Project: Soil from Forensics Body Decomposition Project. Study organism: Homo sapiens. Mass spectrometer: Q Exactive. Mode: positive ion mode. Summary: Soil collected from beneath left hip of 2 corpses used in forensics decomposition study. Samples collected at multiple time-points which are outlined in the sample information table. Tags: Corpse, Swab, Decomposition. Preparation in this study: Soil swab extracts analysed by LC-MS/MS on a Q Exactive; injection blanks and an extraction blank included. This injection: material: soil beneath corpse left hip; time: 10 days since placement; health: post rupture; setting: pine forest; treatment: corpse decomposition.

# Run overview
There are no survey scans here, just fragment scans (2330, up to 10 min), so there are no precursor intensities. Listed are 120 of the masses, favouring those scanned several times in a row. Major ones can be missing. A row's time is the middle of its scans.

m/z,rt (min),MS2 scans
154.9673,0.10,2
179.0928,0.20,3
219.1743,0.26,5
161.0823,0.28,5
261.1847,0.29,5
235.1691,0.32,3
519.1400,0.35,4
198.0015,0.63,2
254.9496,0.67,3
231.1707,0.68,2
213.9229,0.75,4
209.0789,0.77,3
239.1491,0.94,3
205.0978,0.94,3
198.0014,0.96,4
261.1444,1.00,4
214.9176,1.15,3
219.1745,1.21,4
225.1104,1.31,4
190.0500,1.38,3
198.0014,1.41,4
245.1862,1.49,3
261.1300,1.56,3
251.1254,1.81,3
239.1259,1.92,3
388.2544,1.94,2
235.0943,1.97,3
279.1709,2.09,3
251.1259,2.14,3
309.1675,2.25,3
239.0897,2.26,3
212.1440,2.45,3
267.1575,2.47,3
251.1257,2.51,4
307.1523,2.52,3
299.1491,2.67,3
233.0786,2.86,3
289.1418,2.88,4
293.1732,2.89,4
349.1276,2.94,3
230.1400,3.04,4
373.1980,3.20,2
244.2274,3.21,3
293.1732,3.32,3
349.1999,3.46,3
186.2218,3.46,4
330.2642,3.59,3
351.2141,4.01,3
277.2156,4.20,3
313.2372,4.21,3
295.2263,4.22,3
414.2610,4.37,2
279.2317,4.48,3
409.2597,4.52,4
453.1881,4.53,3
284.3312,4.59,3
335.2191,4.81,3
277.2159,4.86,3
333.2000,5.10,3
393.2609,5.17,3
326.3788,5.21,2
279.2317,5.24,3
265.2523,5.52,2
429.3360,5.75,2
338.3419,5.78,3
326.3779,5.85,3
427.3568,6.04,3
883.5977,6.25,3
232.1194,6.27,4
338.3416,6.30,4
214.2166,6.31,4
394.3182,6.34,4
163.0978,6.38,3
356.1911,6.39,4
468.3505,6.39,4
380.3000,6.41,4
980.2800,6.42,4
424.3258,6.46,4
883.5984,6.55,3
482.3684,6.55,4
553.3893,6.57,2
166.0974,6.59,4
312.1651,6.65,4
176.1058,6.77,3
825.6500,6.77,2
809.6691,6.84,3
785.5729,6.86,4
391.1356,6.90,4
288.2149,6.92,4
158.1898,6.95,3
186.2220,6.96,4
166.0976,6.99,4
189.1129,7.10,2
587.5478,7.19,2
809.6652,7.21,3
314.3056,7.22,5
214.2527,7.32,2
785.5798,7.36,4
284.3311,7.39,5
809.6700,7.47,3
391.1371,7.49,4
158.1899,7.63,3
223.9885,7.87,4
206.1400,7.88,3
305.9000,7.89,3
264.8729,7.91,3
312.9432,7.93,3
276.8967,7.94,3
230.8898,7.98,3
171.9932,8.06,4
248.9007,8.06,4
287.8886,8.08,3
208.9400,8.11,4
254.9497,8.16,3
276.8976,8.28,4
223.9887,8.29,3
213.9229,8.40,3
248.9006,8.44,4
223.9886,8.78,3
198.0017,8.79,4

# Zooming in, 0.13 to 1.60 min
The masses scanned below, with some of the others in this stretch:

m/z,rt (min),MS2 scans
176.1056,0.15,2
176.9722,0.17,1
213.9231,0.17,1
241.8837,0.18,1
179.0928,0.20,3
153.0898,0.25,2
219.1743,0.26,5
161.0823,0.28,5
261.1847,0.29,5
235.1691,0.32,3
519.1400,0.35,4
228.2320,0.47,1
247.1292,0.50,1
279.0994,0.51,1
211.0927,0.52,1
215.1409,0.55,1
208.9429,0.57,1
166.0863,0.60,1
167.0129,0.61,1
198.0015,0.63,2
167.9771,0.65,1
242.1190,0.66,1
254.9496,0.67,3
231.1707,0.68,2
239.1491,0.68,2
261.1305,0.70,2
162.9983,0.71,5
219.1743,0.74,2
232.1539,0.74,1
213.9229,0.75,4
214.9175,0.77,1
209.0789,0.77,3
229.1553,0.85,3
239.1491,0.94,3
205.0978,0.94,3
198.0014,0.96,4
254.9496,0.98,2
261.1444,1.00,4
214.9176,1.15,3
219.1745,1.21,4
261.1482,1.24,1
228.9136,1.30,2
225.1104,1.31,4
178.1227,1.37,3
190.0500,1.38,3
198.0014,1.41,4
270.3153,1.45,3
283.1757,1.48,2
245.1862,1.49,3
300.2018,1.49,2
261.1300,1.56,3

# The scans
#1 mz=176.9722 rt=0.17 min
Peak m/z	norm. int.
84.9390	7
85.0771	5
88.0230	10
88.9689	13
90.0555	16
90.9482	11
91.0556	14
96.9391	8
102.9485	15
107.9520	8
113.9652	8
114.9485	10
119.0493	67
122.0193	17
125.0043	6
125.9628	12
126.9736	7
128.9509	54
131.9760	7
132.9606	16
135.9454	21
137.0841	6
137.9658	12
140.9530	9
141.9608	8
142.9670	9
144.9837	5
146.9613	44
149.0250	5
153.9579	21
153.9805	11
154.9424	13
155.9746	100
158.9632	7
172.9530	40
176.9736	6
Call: Reads as inorganic or metal-containing ion.

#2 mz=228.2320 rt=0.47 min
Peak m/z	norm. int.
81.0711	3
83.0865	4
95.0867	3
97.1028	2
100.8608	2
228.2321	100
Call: Ion formula C14H30NO+; adduct and structure open.
Peak assignments: 81.0711 C6H9+ | 83.0865 C6H11+ loss of C8H19NO | 95.0867 C7H11+ | 228.2321 precursor

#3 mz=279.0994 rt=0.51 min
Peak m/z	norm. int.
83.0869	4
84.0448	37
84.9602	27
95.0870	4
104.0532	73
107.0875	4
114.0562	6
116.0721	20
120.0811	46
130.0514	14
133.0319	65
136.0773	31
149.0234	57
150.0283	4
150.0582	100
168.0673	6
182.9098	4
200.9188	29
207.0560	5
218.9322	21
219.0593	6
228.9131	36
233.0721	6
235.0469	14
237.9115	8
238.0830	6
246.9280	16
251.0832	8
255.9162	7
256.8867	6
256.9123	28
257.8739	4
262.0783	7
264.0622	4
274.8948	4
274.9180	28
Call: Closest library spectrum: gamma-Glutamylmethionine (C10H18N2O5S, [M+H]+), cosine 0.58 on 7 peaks; too weak to name it. No formula scored well. Precursor loses C5H7NO3 to 150.0582. Small ions: 120.0811 C8H10N+, 114.0562 C5H8NO2+, 84.0448 C4H6NO+.

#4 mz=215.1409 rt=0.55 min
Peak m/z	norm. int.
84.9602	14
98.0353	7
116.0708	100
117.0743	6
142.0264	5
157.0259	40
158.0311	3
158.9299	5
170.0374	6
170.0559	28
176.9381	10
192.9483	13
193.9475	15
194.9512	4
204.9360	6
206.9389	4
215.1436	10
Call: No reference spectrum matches. No formula scored well. Small ions: 116.0708 C5H10NO2+.

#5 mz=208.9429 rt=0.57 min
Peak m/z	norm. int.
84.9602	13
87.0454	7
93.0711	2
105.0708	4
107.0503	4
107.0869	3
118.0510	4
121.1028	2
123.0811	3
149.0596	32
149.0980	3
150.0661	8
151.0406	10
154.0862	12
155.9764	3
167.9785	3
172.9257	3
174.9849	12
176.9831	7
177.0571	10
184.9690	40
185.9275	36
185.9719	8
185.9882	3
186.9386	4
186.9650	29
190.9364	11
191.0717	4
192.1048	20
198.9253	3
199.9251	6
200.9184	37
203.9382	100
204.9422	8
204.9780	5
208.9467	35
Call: Reads as inorganic or metal-containing ion.

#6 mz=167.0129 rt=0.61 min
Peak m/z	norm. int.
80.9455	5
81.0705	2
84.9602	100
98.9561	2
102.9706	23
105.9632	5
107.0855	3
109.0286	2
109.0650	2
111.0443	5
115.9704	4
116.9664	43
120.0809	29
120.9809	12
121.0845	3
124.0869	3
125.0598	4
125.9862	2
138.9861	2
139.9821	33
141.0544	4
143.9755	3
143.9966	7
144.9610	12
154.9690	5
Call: Reads as inorganic or metal-containing ion.

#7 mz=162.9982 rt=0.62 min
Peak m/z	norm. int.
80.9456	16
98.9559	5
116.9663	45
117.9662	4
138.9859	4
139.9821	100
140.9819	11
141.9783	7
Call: Reads as inorganic or metal-containing ion.

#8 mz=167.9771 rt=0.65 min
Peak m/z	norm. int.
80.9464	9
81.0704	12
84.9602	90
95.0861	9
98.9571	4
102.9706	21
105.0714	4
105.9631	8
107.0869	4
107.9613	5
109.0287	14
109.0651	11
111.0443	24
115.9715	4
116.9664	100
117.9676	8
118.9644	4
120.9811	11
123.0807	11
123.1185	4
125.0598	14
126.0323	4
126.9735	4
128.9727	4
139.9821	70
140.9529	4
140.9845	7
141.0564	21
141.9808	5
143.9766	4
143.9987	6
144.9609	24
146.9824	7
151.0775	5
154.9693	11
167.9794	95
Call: Reads as inorganic or metal-containing ion.

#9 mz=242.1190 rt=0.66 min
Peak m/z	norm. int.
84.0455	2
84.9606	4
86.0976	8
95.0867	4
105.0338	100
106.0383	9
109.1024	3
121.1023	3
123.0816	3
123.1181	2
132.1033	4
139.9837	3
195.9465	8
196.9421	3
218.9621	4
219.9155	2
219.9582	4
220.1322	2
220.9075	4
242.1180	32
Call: Best ion formula, uncertain: C15H16NO2+. This scan alone may not settle the call.
Peak assignments: 95.0867 C7H11+ loss of C8H5NO2 | 105.0338 C7H5O+ loss of C8H11NO | 242.1180 precursor

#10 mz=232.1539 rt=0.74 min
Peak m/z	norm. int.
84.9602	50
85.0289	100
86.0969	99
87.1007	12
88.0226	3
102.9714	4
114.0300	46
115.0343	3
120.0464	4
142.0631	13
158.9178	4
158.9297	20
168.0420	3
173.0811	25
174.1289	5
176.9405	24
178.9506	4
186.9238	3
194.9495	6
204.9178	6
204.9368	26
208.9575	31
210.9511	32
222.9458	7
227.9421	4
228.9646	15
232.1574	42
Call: Ion formula C11H22NO4+; adduct and structure open. This scan alone may not settle the call.

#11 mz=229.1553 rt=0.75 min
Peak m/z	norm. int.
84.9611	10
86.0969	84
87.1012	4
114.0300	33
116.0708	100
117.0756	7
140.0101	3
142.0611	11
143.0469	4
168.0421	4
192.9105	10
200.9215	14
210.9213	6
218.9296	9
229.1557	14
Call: C11H21N2O3+; most likely C11H20N2O3 as [M+H]+. No structure assigned. Class: Carboxylic acids and derivatives.
Peak assignments: 86.0969 C5H12N+ loss of C6H9NO3 | 116.0708 C5H10NO2+ loss of C6H11NO | 229.1557 precursor
Ranked candidates for C11H20N2O3 [M+H]+: H-Ile-Pro-OH, CCC(C)C(N)C(=O)N1CCCC1C(=O)O: 14% | Leucylproline, CC(C)CC(N)C(=O)N1CCCC1C(=O)O: 10% | other: 76%

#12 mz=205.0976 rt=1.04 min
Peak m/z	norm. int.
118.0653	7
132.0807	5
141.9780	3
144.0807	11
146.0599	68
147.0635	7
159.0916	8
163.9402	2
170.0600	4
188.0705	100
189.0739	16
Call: [M+H]+ of Tryptophan (C11H12N2O2); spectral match. OC(=O)C(N)Cc1c[nH]c2ccccc12 Could also be O=C(O)CNCc1c[nH]c2ccccc12.
Peak assignments: 118.0653 C8H8N+ loss of C3H5NO2 | 132.0807 C9H10N+ loss of C2H3NO2 | 144.0807 C10H10N+ loss of CH3NO2 | 146.0599 C9H8NO+ loss of C2H5NO | 159.0916 C10H11N2+ loss of CH2O2 | 170.0600 C11H8NO+ loss of H2O + NH3 | 188.0705 C11H10NO2+ loss of NH3

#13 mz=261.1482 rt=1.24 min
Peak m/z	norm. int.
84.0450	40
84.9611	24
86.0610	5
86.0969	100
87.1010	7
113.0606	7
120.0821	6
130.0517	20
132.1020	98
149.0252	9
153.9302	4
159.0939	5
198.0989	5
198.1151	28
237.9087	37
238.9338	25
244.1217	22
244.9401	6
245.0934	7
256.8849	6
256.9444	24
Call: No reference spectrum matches. No formula scored well. Precursor loses NH3 to 244.1217. Small ions: 113.0606 C6H9O2+, 86.0969 C5H12N+, 84.0450 C4H6NO+.

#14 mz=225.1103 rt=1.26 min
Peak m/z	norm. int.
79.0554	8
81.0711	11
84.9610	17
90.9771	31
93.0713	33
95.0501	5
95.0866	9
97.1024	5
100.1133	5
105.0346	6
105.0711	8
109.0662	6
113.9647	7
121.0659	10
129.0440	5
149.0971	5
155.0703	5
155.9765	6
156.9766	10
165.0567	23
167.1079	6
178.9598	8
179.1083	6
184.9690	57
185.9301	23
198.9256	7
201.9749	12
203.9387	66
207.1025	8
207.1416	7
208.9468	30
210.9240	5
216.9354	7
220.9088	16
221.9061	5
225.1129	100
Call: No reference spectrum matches. No formula scored well. Small ions: 97.1024 C7H13+, 95.0866 C7H11+.

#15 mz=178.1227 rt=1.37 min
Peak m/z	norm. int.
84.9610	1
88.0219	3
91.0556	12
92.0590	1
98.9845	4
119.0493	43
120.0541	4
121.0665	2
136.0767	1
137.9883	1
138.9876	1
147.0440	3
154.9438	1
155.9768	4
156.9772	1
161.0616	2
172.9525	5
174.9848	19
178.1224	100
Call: Ion formula C11H16NO+; adduct and structure open.
Peak assignments: 119.0493 C8H7O+ loss of C3H9N | 178.1224 precursor

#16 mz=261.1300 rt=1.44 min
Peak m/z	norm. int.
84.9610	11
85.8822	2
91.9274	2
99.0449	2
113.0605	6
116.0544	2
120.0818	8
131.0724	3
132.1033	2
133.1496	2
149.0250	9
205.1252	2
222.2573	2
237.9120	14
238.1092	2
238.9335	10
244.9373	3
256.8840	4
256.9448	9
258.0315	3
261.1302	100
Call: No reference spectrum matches. No formula scored well.

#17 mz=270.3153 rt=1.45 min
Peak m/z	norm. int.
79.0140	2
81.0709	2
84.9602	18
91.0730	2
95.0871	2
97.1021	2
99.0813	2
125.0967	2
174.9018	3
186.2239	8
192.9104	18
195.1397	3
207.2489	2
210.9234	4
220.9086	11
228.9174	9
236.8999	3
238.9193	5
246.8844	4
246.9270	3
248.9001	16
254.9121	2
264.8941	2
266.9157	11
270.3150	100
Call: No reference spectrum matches. No formula scored well.

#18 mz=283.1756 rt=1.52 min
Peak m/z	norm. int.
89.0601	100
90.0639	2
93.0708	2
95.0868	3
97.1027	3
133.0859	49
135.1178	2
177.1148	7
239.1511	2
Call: [M+H]+ of C12H26O7, probably Hexaethylene glycol, OCCOCCOCCOCCOCCOCCO.
Peak assignments: 89.0601 C4H9O2+ from *CCOCCO | 133.0859 C6H13O3+ from *CCOCCOCCO
Ranked candidates for C12H26O7 [M+H]+: Hexaethylene glycol, OCCOCCOCCOCCOCCOCCO: 82% | other: 18%

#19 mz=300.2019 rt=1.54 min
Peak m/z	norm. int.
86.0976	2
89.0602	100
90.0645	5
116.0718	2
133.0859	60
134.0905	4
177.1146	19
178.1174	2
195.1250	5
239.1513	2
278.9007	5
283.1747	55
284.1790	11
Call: Comes out with scan 18, and the two masses fit one molecule, C12H26O7, as [M+H]+ there and [M+NH4]+ here. Hexaethylene glycol, OCCOCCOCCOCCOCCOCCO; C12H26O7, [M+NH4]+. No standard was run.
Peak assignments: 89.0602 C4H9O2+ from *CCOCCO | 133.0859 C6H13O3+ from *CCOCCOCCO | 283.1747 C12H27O7+ loss of NH3
Ranked candidates for C12H26O7 [M+NH4]+: Hexaethylene glycol, OCCOCCOCCOCCOCCOCCO: 93% | other: 7%

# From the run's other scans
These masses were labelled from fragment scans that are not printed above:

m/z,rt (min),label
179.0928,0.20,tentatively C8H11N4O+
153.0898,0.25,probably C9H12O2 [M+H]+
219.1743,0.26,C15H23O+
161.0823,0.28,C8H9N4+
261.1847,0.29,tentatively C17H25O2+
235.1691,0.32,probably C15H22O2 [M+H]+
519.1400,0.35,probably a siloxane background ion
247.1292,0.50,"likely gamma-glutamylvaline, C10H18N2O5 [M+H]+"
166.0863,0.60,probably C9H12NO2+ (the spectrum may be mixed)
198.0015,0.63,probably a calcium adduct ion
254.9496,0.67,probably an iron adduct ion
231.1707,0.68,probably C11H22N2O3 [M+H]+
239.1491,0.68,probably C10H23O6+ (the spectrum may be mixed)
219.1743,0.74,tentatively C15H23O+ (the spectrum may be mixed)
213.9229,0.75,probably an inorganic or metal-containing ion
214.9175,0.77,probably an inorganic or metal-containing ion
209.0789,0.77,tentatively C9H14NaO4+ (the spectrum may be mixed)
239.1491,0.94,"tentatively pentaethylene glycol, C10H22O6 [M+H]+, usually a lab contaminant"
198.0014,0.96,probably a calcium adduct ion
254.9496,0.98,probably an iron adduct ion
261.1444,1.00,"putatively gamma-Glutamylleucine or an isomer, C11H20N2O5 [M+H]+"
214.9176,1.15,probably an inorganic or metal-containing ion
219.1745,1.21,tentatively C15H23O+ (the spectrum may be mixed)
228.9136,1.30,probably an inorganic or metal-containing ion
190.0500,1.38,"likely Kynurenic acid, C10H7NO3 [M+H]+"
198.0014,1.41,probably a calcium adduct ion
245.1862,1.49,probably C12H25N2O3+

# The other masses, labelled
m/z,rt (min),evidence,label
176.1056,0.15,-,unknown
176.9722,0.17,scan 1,probably an inorganic or metal-containing ion
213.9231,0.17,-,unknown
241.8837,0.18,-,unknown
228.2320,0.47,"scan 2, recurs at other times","C14H30NO+ (perhaps background, or a peak's tail)"
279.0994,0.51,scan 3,unknown
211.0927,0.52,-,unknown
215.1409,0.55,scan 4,unknown
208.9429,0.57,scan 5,probably an inorganic or metal-containing ion
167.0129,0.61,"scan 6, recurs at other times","probably an inorganic or metal-containing ion (perhaps background, or a peak's tail)"
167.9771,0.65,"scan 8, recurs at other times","probably an inorganic or metal-containing ion (perhaps background, or a peak's tail)"
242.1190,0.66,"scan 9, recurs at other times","tentatively C15H16NO2+ (perhaps background, or a peak's tail)"
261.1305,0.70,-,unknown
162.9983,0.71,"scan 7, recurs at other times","probably an inorganic or metal-containing ion (perhaps background, or a peak's tail)"
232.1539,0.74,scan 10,probably C11H22NO4+
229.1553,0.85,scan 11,probably C11H20N2O3 [M+H]+
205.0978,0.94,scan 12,"putatively Tryptophan or an isomer, C11H12N2O2 [M+H]+"
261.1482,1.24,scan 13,unknown
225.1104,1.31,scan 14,unknown
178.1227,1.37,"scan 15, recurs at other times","C11H16NO+ (perhaps background, or a peak's tail)"
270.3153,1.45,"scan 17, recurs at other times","unknown (perhaps background, or a peak's tail)"
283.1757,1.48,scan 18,"likely Hexaethylene glycol, C12H26O7 [M+H]+, usually a lab contaminant"
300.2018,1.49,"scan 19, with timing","probably [M+NH4]+ of the molecule that gives 283.1757 (likely Hexaethylene glycol), usually a lab contaminant"
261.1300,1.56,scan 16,unknown

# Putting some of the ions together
- At 1.48 min, 2 masses probably come from one molecule, likely Hexaethylene glycol (C12H26O7), usually a lab contaminant: 283.1757 [M+H]+ and 300.2018 [M+NH4]+.